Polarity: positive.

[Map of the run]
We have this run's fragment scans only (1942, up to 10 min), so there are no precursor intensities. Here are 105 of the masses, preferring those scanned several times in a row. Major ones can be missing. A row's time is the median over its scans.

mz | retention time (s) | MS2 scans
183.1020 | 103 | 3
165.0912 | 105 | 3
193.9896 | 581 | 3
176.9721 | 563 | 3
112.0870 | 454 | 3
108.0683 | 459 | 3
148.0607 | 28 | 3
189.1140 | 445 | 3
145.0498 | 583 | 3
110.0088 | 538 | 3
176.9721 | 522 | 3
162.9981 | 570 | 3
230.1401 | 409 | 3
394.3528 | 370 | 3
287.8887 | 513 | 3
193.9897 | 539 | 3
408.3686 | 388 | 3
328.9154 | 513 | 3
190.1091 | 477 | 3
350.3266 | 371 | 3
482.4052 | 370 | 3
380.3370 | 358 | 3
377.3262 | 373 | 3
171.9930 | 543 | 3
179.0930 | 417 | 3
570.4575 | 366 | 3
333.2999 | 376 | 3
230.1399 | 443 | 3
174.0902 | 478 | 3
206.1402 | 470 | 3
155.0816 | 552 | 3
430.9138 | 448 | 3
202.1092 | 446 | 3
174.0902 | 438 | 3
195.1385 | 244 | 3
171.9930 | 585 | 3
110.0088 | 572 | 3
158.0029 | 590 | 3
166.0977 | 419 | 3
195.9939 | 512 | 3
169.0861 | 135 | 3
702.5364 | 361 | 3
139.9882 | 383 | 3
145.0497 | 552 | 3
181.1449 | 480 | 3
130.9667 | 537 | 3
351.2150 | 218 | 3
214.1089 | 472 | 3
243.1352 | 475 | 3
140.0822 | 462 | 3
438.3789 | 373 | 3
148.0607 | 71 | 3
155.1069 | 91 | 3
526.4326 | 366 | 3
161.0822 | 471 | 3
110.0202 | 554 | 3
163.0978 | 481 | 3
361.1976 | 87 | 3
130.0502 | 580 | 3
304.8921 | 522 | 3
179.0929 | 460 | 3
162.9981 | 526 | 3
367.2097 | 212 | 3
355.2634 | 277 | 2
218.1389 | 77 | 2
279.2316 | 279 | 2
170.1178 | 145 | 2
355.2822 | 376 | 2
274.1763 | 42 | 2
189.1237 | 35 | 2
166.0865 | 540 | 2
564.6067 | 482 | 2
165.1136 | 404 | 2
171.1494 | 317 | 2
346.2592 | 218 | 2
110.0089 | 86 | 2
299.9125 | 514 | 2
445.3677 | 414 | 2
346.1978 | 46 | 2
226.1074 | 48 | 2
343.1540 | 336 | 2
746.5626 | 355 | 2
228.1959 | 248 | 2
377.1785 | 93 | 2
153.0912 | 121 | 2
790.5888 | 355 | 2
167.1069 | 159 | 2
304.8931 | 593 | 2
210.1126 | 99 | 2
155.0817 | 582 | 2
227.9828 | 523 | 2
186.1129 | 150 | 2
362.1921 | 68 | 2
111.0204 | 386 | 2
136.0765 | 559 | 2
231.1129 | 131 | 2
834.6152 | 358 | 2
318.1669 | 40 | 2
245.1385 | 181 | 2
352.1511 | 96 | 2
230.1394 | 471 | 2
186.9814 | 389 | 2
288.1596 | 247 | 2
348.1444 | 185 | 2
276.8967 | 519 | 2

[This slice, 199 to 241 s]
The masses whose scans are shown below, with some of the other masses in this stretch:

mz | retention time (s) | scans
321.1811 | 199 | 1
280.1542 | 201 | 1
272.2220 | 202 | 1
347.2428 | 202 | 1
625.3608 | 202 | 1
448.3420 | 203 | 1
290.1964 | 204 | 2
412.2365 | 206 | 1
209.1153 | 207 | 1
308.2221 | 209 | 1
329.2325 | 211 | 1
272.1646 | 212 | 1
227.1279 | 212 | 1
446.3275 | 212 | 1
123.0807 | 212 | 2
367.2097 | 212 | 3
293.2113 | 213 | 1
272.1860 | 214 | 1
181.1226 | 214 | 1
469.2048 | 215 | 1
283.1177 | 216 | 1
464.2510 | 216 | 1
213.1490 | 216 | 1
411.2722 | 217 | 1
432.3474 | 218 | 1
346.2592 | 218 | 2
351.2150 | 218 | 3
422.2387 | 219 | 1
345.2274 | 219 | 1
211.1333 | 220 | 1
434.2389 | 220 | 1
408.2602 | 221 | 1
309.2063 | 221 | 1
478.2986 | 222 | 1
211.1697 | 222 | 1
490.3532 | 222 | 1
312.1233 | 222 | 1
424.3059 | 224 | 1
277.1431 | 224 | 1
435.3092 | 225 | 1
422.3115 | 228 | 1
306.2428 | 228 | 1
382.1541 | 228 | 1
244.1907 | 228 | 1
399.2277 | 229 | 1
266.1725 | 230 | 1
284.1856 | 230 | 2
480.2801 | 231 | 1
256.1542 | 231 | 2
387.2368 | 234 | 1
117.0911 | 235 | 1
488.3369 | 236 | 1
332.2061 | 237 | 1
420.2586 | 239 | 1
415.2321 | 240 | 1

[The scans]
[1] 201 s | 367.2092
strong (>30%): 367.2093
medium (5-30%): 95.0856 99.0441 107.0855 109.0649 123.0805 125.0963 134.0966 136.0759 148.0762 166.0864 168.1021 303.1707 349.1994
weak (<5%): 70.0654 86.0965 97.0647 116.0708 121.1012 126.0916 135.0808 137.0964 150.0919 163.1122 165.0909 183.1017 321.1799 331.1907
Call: Ion C16H27N6O4+; neutral C16H26N6O4, RDBE 7; structure open.
Fragment ions: 367.2093 C16H27N6O4+ (precursor); 349.1994 C16H25N6O3+ (H2O lost); 321.1799 C15H23N5O3+•; 183.1017 C10H15O3+; 168.1021 C9H14NO2+; 166.0864 C9H12NO2+; 165.0909 C10H13O2+; 163.1122 C11H15O+; 150.0919 C9H12NO+; 148.0762 C9H10NO+; 137.0964 C9H13O+; 136.0759 C8H10NO+; 135.0808 C9H11O+; 134.0966 C9H12N+; 126.0916 C7H12NO+; 125.0963 C8H13O+; 123.0805 C8H11O+; 121.1012 C9H13+; 116.0708 C5H10NO2+; 109.0649 C7H9O+; 107.0855 C8H11+; 99.0441 C5H7O2+; 97.0647 C6H9O+; 95.0856 C7H11+; 86.0965 C5H12N+; 70.0654 C4H8N+

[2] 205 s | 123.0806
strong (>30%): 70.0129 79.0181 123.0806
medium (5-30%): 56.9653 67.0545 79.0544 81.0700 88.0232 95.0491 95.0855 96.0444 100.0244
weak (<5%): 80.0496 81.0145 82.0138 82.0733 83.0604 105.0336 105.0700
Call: Ion C8H11O+, likely [M+H]+ of C8H10O; structure open. Estimated probability 0.98.
Fragment ions: 123.0806 C8H11O+ (precursor); 95.0855 C7H11+ (CO lost); 95.0491 C6H7O+ (C2H4 lost); 81.0700 C6H9+ (C2H2O lost); 79.0544 C6H7+ (C2H4O lost); 79.0181 C5H3O+ (C3H8 lost); 67.0545 C5H7+ (C3H4O lost)

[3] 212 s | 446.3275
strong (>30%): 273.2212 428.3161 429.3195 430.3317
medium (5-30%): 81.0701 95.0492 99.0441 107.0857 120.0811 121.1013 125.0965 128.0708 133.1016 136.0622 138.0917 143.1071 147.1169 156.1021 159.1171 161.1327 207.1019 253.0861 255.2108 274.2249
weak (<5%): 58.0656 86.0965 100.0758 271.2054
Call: Composition C27H44NO4+; not identified further. Estimated probability 0.99.
Fragment ions: 428.3161 C27H42NO3+ (H2O lost); 273.2212 C19H29O+; 271.2054 C19H27O+; 255.2108 C19H27+; 207.1019 C12H15O3+; 161.1327 C12H17+; 159.1171 C12H15+; 156.1021 C8H14NO2+; 147.1169 C11H15+; 143.1071 C8H15O2+; 138.0917 C8H12NO+; 133.1016 C10H13+; 128.0708 C6H10NO2+; 125.0965 C8H13O+; 121.1013 C9H13+; 120.0811 C8H10N+; 107.0857 C8H11+; 100.0758 C5H10NO+; 99.0441 C5H7O2+; 95.0492 C6H7O+; 86.0965 C5H12N+; 81.0701 C6H9+; 58.0656 C3H8N+

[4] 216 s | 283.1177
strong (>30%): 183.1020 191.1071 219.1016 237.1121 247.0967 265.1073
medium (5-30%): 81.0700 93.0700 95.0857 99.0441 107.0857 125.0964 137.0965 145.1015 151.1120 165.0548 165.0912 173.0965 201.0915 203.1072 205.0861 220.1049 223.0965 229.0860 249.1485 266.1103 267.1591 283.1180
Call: Ion C14H19O6+, likely [M+H]+ of C14H18O6; structure open. Estimated probability 0.95.
Fragment ions: 283.1180 C14H19O6+ (precursor); 265.1073 C14H17O5+ (H2O lost); 247.0967 C14H15O4+ (2 H2O lost); 237.1121 C13H17O4+ (CH2O2 lost); 229.0860 C14H13O3+ (3 H2O lost); 223.0965 C12H15O4+ (C2H4O2 lost); 219.1016 C13H15O3+ (CH2O2 + H2O lost); 205.0861 C12H13O3+ (C2H6O3 lost); 203.1072 C13H15O2+ (CH4O4 lost); 201.0915 C13H13O2+; 191.1071 C12H15O2+ (C2H4O4 lost); 183.1020 C10H15O3+; 173.0965 C12H13O+; 165.0912 C10H13O2+; 165.0548 C9H9O3+; 151.1120 C10H15O+; 145.1015 C11H13+; 137.0965 C9H13O+; 125.0964 C8H13O+; 107.0857 C8H11+; 99.0441 C5H7O2+; 95.0857 C7H11+; 93.0700 C7H9+; 81.0700 C6H9+
Chance of each structure for C14H18O6 [M+H]+: 38% CC1CCC2C(=O)C(=O)OC3OC4(C)CCC1C32OO4; 3% CC1C(=O)OC2OC3(C)CCC4CC(=O)CC1C42OO3; 59% not listed

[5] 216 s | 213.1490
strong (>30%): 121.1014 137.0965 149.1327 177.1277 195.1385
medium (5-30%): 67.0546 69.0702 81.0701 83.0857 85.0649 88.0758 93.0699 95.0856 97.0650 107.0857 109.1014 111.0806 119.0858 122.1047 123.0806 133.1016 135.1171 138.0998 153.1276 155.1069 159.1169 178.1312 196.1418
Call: Ion C12H21O3+, likely [M+H]+ of C12H20O3; structure open. Estimated probability 0.92.
Fragment ions: 195.1385 C12H19O2+ (H2O lost); 177.1277 C12H17O+ (2 H2O lost); 159.1169 C12H15+ (3 H2O lost); 155.1069 C9H15O2+ (C3H6O lost); 153.1276 C10H17O+ (C2H4O2 lost); 149.1327 C11H17+ (CH2O2 + H2O lost); 137.0965 C9H13O+ (C3H8O2 lost); 135.1171 C10H15+ (C2H6O3 lost); 133.1016 C10H13+; 123.0806 C8H11O+ (C4H10O2 lost); 121.1014 C9H13+ (C3H8O3 lost); 119.0858 C9H11+; 111.0806 C7H11O+; 109.1014 C8H13+; 107.0857 C8H11+; 97.0650 C6H9O+; 95.0856 C7H11+; 93.0699 C7H9+; 85.0649 C5H9O+; 83.0857 C6H11+; 81.0701 C6H9+; 69.0702 C5H9+; 67.0546 C5H7+

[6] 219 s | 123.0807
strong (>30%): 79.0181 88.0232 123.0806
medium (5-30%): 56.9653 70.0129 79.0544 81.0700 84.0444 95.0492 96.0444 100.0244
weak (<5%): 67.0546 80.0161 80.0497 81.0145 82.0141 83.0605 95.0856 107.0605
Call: Ion C8H11O+, likely [M+H]+ of C8H10O; structure open. Estimated probability 0.99.
Fragment ions: 123.0806 C8H11O+ (precursor); 95.0856 C7H11+ (CO lost); 95.0492 C6H7O+ (C2H4 lost); 81.0700 C6H9+ (C2H2O lost); 79.0544 C6H7+ (C2H4O lost); 79.0181 C5H3O+ (C3H8 lost); 67.0546 C5H7+ (C3H4O lost)

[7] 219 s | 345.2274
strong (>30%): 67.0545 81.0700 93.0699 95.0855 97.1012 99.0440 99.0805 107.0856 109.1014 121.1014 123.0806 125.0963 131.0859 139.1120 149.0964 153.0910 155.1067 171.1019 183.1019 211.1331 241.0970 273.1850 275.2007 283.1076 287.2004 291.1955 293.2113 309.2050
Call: Composition C18H33O6+; not identified further. Estimated probability 0.99.
Fragment ions: 291.1955 C18H27O3+ (3 H2O lost); 273.1850 C18H25O2+; 211.1331 C12H19O3+; 183.1019 C10H15O3+; 171.1019 C9H15O3+; 155.1067 C9H15O2+; 153.0910 C9H13O2+; 149.0964 C10H13O+; 139.1120 C9H15O+; 131.0859 C10H11+; 125.0963 C8H13O+; 123.0806 C8H11O+; 121.1014 C9H13+; 109.1014 C8H13+; 107.0856 C8H11+; 99.0805 C6H11O+; 99.0440 C5H7O2+; 97.1012 C7H13+; 95.0855 C7H11+; 93.0699 C7H9+; 81.0700 C6H9+; 67.0545 C5H7+

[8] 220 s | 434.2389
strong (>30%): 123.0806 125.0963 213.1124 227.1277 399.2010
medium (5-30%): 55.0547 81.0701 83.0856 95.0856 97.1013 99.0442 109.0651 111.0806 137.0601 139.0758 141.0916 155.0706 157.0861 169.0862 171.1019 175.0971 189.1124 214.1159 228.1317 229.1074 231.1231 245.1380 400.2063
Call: Ion C20H36NO9+, likely [M+NH4]+ of C20H32O9; structure open. Estimated probability 0.97.
Fragment ions: 399.2010 C20H31O8+ (H2O + NH3 lost); 245.1380 C12H21O5+; 231.1231 C11H19O5+; 229.1074 C11H17O5+; 227.1277 C12H19O4+; 213.1124 C11H17O4+; 189.1124 C9H17O4+; 175.0971 C8H15O4+; 171.1019 C9H15O3+; 169.0862 C9H13O3+; 157.0861 C8H13O3+; 155.0706 C8H11O3+; 141.0916 C8H13O2+; 139.0758 C8H11O2+; 137.0601 C8H9O2+; 125.0963 C8H13O+; 123.0806 C8H11O+; 111.0806 C7H11O+; 109.0651 C7H9O+; 99.0442 C5H7O2+; 97.1013 C7H13+; 95.0856 C7H11+; 83.0856 C6H11+; 81.0701 C6H9+; 55.0547 C4H7+

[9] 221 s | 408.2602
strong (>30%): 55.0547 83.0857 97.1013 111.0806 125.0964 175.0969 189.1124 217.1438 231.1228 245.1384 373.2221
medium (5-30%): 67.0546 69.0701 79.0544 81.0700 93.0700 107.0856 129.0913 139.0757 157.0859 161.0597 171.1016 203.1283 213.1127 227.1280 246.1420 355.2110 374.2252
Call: Ion C19H38NO8+, likely [M+NH4]+ of C19H34O8; structure open. Estimated probability 0.99.
Fragment ions: 373.2221 C19H33O7+ (H2O + NH3 lost); 355.2110 C19H31O6+ (2 H2O + NH3 lost); 245.1384 C12H21O5+; 231.1228 C11H19O5+; 217.1438 C11H21O4+; 213.1127 C11H17O4+; 203.1283 C10H19O4+; 189.1124 C9H17O4+; 175.0969 C8H15O4+; 171.1016 C9H15O3+; 161.0597 C10H9O2+; 157.0859 C8H13O3+; 139.0757 C8H11O2+; 129.0913 C7H13O2+; 125.0964 C8H13O+; 111.0806 C7H11O+; 107.0856 C8H11+; 97.1013 C7H13+; 93.0700 C7H9+; 83.0857 C6H11+; 81.0700 C6H9+; 79.0544 C6H7+; 69.0701 C5H9+; 67.0546 C5H7+; 55.0547 C4H7+

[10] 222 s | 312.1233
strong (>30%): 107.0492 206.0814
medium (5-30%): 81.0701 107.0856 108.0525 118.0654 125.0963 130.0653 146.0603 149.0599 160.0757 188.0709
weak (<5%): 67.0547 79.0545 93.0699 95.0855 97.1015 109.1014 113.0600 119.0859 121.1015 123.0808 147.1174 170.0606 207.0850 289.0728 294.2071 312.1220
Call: Ion C18H18NO4+, likely [M+H]+ of C18H17NO4; structure open. Estimated probability 0.93.
Fragment ions: 312.1220 C18H18NO4+ (precursor); 206.0814 C11H12NO3+; 188.0709 C11H10NO2+; 160.0757 C10H10NO+; 149.0599 C9H9O2+; 146.0603 C9H8NO+; 130.0653 C9H8N+; 125.0963 C8H13O+; 123.0808 C8H11O+; 121.1015 C9H13+; 118.0654 C8H8N+; 107.0856 C8H11+; 107.0492 C7H7O+; 95.0855 C7H11+; 93.0699 C7H9+; 81.0701 C6H9+

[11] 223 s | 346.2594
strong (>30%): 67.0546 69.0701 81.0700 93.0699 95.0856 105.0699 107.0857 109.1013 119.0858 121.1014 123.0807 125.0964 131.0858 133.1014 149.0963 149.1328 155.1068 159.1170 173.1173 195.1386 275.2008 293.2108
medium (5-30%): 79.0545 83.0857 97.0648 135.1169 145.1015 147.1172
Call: Ion C18H36NO5+, likely [M+NH4]+ of C18H32O5; structure open. Estimated probability 0.97. Class: Fatty Acyls.
Fragment ions: 293.2108 C18H29O3+ (2 H2O + NH3 lost); 275.2008 C18H27O2+; 173.1173 C9H17O3+; 159.1170 C12H15+; 155.1068 C9H15O2+; 149.1328 C11H17+; 149.0963 C10H13O+; 147.1172 C11H15+; 145.1015 C11H13+; 135.1169 C10H15+; 133.1014 C10H13+; 131.0858 C10H11+; 125.0964 C8H13O+; 123.0807 C8H11O+; 121.1014 C9H13+; 119.0858 C9H11+; 109.1013 C8H13+; 107.0857 C8H11+; 105.0699 C8H9+; 97.0648 C6H9O+; 95.0856 C7H11+; 93.0699 C7H9+; 83.0857 C6H11+; 81.0700 C6H9+; 79.0545 C6H7+; 69.0701 C5H9+; 67.0546 C5H7+

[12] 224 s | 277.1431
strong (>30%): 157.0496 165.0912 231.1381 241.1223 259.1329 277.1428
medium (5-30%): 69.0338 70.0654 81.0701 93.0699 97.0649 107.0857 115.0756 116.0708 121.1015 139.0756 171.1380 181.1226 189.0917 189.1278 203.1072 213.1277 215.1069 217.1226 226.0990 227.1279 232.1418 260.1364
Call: Ion C16H21O4+, likely [M+H]+ of C16H20O4; structure open. Estimated probability 0.85.
Fragment ions: 277.1428 C16H21O4+ (precursor); 259.1329 C16H19O3+ (H2O lost); 241.1223 C16H17O2+ (2 H2O lost); 231.1381 C15H19O2+ (CH2O2 lost); 227.1279 C12H19O4+ (C4H2 lost); 217.1226 C14H17O2+ (C2H4O2 lost); 215.1069 C14H15O2+ (C2H6O2 lost); 213.1277 C15H17O+ (CH2O2 + H2O lost); 203.1072 C13H15O2+ (C3H6O2 lost); 189.1278 C13H17O+ (C3H4O3 lost); 189.0917 C12H13O2+ (C4H8O2 lost); 181.1226 C11H17O2+ (C5H4O2 lost); 165.0912 C10H13O2+; 157.0496 C7H9O4+; 139.0756 C8H11O2+; 121.1015 C9H13+; 115.0756 C6H11O2+; 107.0857 C8H11+; 97.0649 C6H9O+; 93.0699 C7H9+; 81.0701 C6H9+; 69.0338 C4H5O+
Chance of each structure for C16H20O4 [M+H]+: 8% CC1=C(C)C(=O)C(CCC2(C)CCC(=O)O2)=C(C)C1=O; 8% CC(=CCC1=C(C)C(=O)C(C)=C(C)C1=O)CCC(=O)O; 84% not listed

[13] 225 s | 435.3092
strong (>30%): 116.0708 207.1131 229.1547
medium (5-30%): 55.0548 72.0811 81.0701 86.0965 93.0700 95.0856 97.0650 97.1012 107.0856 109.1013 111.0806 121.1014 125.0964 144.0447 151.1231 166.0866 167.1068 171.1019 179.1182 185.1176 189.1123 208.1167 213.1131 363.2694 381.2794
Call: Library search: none. No formula scored well. By mass alone: 171.1019 C9H15O3+, 151.1231 C9H15N2+, 125.0964 C8H13O+, 121.1014 C9H13+, 116.0708 C5H10NO2+, 111.0806 C7H11O+, 109.1013 C8H13+, 107.0856 C8H11+, 97.1012 C7H13+, 97.0650 C6H9O+, 95.0856 C7H11+, 93.0700 C7H9+, 86.0965 C5H12N+, 81.0701 C6H9+, 72.0811 C4H10N+, 55.0548 C4H7+.

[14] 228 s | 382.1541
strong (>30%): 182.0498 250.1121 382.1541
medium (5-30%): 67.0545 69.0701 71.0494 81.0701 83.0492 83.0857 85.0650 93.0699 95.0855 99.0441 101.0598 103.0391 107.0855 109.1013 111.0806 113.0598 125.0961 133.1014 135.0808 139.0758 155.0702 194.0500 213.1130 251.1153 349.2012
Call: Ion C16H24N5O4S+, likely [M+H]+ of C16H23N5O4S; structure open. Estimated probability 0.75.
Fragment ions: 382.1541 C16H24N5O4S+ (precursor); 250.1121 C11H16N5S+; 194.0500 C7H8N5S+; 182.0498 C6H8N5S+; 155.0702 C8H11O3+; 139.0758 C8H11O2+; 135.0808 C9H11O+; 133.1014 C10H13+; 125.0961 C8H13O+; 113.0598 C6H9O2+; 111.0806 C7H11O+; 109.1013 C8H13+; 107.0855 C8H11+; 103.0391 C4H7O3+; 101.0598 C5H9O2+; 99.0441 C5H7O2+; 95.0855 C7H11+; 93.0699 C7H9+; 85.0650 C5H9O+; 83.0857 C6H11+; 83.0492 C5H7O+; 81.0701 C6H9+; 71.0494 C4H7O+; 69.0701 C5H9+; 67.0545 C5H7+
Chance of each structure for C16H23N5O4S [M+H]+: 40% CSc1nc(NCC=C(C)C)c2ncn(C3OC(CO)C(O)C3O)c2n1; 6% C=C(C)CCNc1nc(SC)nc2c1ncn2C1OC(CO)C(O)C1O; 6% CSc1nc2c(NCC=C(C)C)ncnc2n1C1OC(CO)C(O)C1O; 48% not listed

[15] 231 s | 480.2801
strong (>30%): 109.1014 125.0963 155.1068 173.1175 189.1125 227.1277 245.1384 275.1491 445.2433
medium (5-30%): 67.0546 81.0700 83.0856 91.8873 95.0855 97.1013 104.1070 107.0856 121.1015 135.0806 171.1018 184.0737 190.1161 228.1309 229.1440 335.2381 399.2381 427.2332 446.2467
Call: Composition C22H42NO10+; not identified further. Estimated probability 1.00.
Fragment ions: 445.2433 C22H37O9+ (H2O + NH3 lost); 427.2332 C22H35O8+ (2 H2O + NH3 lost); 399.2381 C21H35O7+; 275.1491 C13H23O6+; 245.1384 C12H21O5+; 229.1440 C12H21O4+; 227.1277 C12H19O4+; 189.1125 C9H17O4+; 173.1175 C9H17O3+; 171.1018 C9H15O3+; 155.1068 C9H15O2+; 135.0806 C9H11O+; 125.0963 C8H13O+; 121.1015 C9H13+; 109.1014 C8H13+; 107.0856 C8H11+; 97.1013 C7H13+; 95.0855 C7H11+; 83.0856 C6H11+; 81.0700 C6H9+; 67.0546 C5H7+

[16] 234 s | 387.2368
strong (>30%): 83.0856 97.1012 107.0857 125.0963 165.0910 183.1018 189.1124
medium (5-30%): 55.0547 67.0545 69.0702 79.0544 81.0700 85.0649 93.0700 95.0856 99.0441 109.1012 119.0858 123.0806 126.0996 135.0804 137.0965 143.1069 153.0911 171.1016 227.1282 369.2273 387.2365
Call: Composition C20H35O7+; not identified further. Estimated probability 1.00.
Fragment ions: 387.2365 C20H35O7+ (precursor); 369.2273 C20H33O6+ (H2O lost); 227.1282 C12H19O4+; 189.1124 C9H17O4+; 183.1018 C10H15O3+; 171.1016 C9H15O3+; 165.0910 C10H13O2+; 153.0911 C9H13O2+; 143.1069 C8H15O2+; 137.0965 C9H13O+; 135.0804 C9H11O+; 125.0963 C8H13O+; 123.0806 C8H11O+; 119.0858 C9H11+; 109.1012 C8H13+; 107.0857 C8H11+; 99.0441 C5H7O2+; 97.1012 C7H13+; 95.0856 C7H11+; 93.0700 C7H9+; 85.0649 C5H9O+; 83.0856 C6H11+; 81.0700 C6H9+; 79.0544 C6H7+; 69.0702 C5H9+; 67.0545 C5H7+; 55.0547 C4H7+

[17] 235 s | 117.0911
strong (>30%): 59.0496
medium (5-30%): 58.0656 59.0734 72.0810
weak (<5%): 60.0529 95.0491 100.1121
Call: Composition C6H13O2+; not identified further. Estimated probability 1.00.
Fragment ions: 59.0496 C3H7O+ (C3H6O lost)

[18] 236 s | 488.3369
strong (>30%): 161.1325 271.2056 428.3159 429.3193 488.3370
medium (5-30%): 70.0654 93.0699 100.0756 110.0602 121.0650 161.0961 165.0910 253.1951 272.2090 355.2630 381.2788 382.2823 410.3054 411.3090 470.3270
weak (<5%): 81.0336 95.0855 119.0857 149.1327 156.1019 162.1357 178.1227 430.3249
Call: Ion C29H46NO5+, likely [M+H]+ of C29H45NO5; structure open. Estimated probability 0.95. Class: Steroids and steroid derivatives.
Fragment ions: 488.3370 C29H46NO5+ (precursor); 470.3270 C29H44NO4+ (H2O lost); 428.3159 C27H42NO3+ (C2H4O2 lost); 410.3054 C27H40NO2+ (C2H6O3 lost); 381.2788 C26H37O2+; 355.2630 C24H35O2+; 271.2056 C19H27O+; 253.1951 C19H25+; 165.0910 C10H13O2+; 161.1325 C12H17+; 161.0961 C11H13O+; 149.1327 C11H17+; 121.0650 C8H9O+; 119.0857 C9H11+; 110.0602 C6H8NO+; 100.0756 C5H10NO+; 95.0855 C7H11+; 93.0699 C7H9+; 81.0336 C5H5O+; 70.0654 C4H8N+

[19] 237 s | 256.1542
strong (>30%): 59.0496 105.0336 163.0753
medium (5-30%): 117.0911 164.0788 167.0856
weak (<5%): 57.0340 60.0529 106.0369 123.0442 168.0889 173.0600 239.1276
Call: Composition C13H22NO4+; not identified further. Estimated probability 1.00. Class: Benzene and substituted derivatives.
Fragment ions: 167.0856 C13H11+; 163.0753 C10H11O2+; 117.0911 C6H13O2+; 105.0336 C7H5O+; 59.0496 C3H7O+

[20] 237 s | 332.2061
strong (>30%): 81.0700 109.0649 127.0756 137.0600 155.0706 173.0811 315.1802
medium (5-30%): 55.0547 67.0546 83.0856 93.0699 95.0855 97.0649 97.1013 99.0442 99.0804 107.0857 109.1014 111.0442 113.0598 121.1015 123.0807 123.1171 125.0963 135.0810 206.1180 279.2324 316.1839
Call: Ion C16H30NO6+, likely [M+NH4]+ of C16H26O6; structure open. Estimated probability 0.91.
Fragment ions: 315.1802 C16H27O6+ (NH3 lost); 173.0811 C8H13O4+; 155.0706 C8H11O3+; 137.0600 C8H9O2+; 135.0810 C9H11O+; 127.0756 C7H11O2+; 125.0963 C8H13O+; 123.1171 C9H15+; 123.0807 C8H11O+; 121.1015 C9H13+; 113.0598 C6H9O2+; 111.0442 C6H7O2+; 109.1014 C8H13+; 109.0649 C7H9O+; 107.0857 C8H11+; 99.0804 C6H11O+; 99.0442 C5H7O2+; 97.1013 C7H13+; 97.0649 C6H9O+; 95.0855 C7H11+; 93.0699 C7H9+; 83.0856 C6H11+; 81.0700 C6H9+; 67.0546 C5H7+; 55.0547 C4H7+

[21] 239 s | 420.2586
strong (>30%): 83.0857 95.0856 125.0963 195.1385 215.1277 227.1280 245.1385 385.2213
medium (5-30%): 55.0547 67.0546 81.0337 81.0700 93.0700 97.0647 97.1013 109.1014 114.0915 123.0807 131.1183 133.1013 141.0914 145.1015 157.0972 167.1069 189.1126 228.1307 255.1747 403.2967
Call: Ion C20H38NO8+, likely [M+NH4]+ of C20H34O8; structure open. Estimated probability 0.88.
Fragment ions: 385.2213 C20H33O7+ (H2O + NH3 lost); 255.1747 C18H23O+; 245.1385 C12H21O5+; 227.1280 C12H19O4+; 215.1277 C11H19O4+; 195.1385 C12H19O2+; 189.1126 C9H17O4+; 167.1069 C10H15O2+; 145.1015 C11H13+; 141.0914 C8H13O2+; 133.1013 C10H13+; 125.0963 C8H13O+; 123.0807 C8H11O+; 109.1014 C8H13+; 97.1013 C7H13+; 97.0647 C6H9O+; 95.0856 C7H11+; 93.0700 C7H9+; 83.0857 C6H11+; 81.0700 C6H9+; 81.0337 C5H5O+; 67.0546 C5H7+; 55.0547 C4H7+

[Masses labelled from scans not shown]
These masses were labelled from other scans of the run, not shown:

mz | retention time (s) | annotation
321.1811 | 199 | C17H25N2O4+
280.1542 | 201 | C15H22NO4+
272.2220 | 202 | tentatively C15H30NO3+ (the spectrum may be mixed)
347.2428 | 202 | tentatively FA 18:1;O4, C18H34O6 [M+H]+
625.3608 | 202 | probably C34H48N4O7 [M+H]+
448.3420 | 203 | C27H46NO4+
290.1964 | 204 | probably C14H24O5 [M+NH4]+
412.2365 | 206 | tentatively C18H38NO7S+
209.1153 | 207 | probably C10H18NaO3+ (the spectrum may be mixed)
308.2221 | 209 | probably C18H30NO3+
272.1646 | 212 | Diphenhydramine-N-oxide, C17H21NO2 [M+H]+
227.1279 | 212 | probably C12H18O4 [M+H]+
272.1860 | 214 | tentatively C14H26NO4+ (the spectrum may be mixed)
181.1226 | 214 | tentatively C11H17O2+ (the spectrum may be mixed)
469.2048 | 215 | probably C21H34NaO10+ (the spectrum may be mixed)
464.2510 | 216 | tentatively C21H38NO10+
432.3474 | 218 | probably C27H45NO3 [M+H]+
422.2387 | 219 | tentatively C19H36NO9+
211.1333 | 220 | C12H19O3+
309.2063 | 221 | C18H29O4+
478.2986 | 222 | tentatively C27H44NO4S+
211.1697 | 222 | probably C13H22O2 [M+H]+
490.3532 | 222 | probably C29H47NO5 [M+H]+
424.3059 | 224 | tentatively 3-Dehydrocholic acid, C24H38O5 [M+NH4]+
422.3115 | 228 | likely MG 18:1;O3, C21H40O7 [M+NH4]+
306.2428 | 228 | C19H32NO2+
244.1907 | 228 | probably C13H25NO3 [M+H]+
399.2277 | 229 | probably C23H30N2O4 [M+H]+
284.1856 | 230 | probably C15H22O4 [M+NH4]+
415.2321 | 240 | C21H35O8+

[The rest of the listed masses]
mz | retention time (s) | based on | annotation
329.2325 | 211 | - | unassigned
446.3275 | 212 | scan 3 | C27H44NO4+
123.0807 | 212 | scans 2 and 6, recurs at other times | probably C8H10O [M+H]+ (perhaps background, or a peak's tail)
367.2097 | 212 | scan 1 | C16H27N6O4+
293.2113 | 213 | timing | probably [M+H-2H2O]+ of the molecule that gives 346.2592 (C18H32O5)
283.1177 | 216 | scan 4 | probably C14H18O6 [M+H]+
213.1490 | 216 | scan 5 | probably C12H20O3 [M+H]+
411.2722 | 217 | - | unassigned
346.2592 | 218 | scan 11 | probably C18H32O5 [M+NH4]+
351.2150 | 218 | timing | probably [M+Na]+ of the molecule that gives 346.2592 (C18H32O5)
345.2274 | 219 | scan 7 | C18H33O6+
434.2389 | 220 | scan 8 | probably C20H32O9 [M+NH4]+
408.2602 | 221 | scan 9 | probably C19H34O8 [M+NH4]+
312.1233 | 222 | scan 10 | probably C18H17NO4 [M+H]+
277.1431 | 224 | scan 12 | probably C16H20O4 [M+H]+
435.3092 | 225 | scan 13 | unassigned
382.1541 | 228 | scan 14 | probably C16H23N5O4S [M+H]+
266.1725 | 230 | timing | probably [M+Na]+ of the molecule that gives 244.1907 (C13H25NO3)
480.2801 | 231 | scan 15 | C22H42NO10+
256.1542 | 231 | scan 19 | C13H22NO4+
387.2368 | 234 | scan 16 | C20H35O7+
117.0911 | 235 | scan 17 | C6H13O2+
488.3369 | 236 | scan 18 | probably C29H45NO5 [M+H]+
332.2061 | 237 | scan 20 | probably C16H26O6 [M+NH4]+
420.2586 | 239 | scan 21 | probably C20H34O8 [M+NH4]+

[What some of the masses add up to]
- At 218 s, 3 masses probably come from one molecule, C18H32O5: 346.2592 [M+NH4]+, 351.2150 [M+Na]+ and 293.2113 [M+H-2H2O]+.
- At 228 s, 2 masses probably come from one molecule, C13H25NO3: 244.1907 [M+H]+ and 266.1725 [M+Na]+.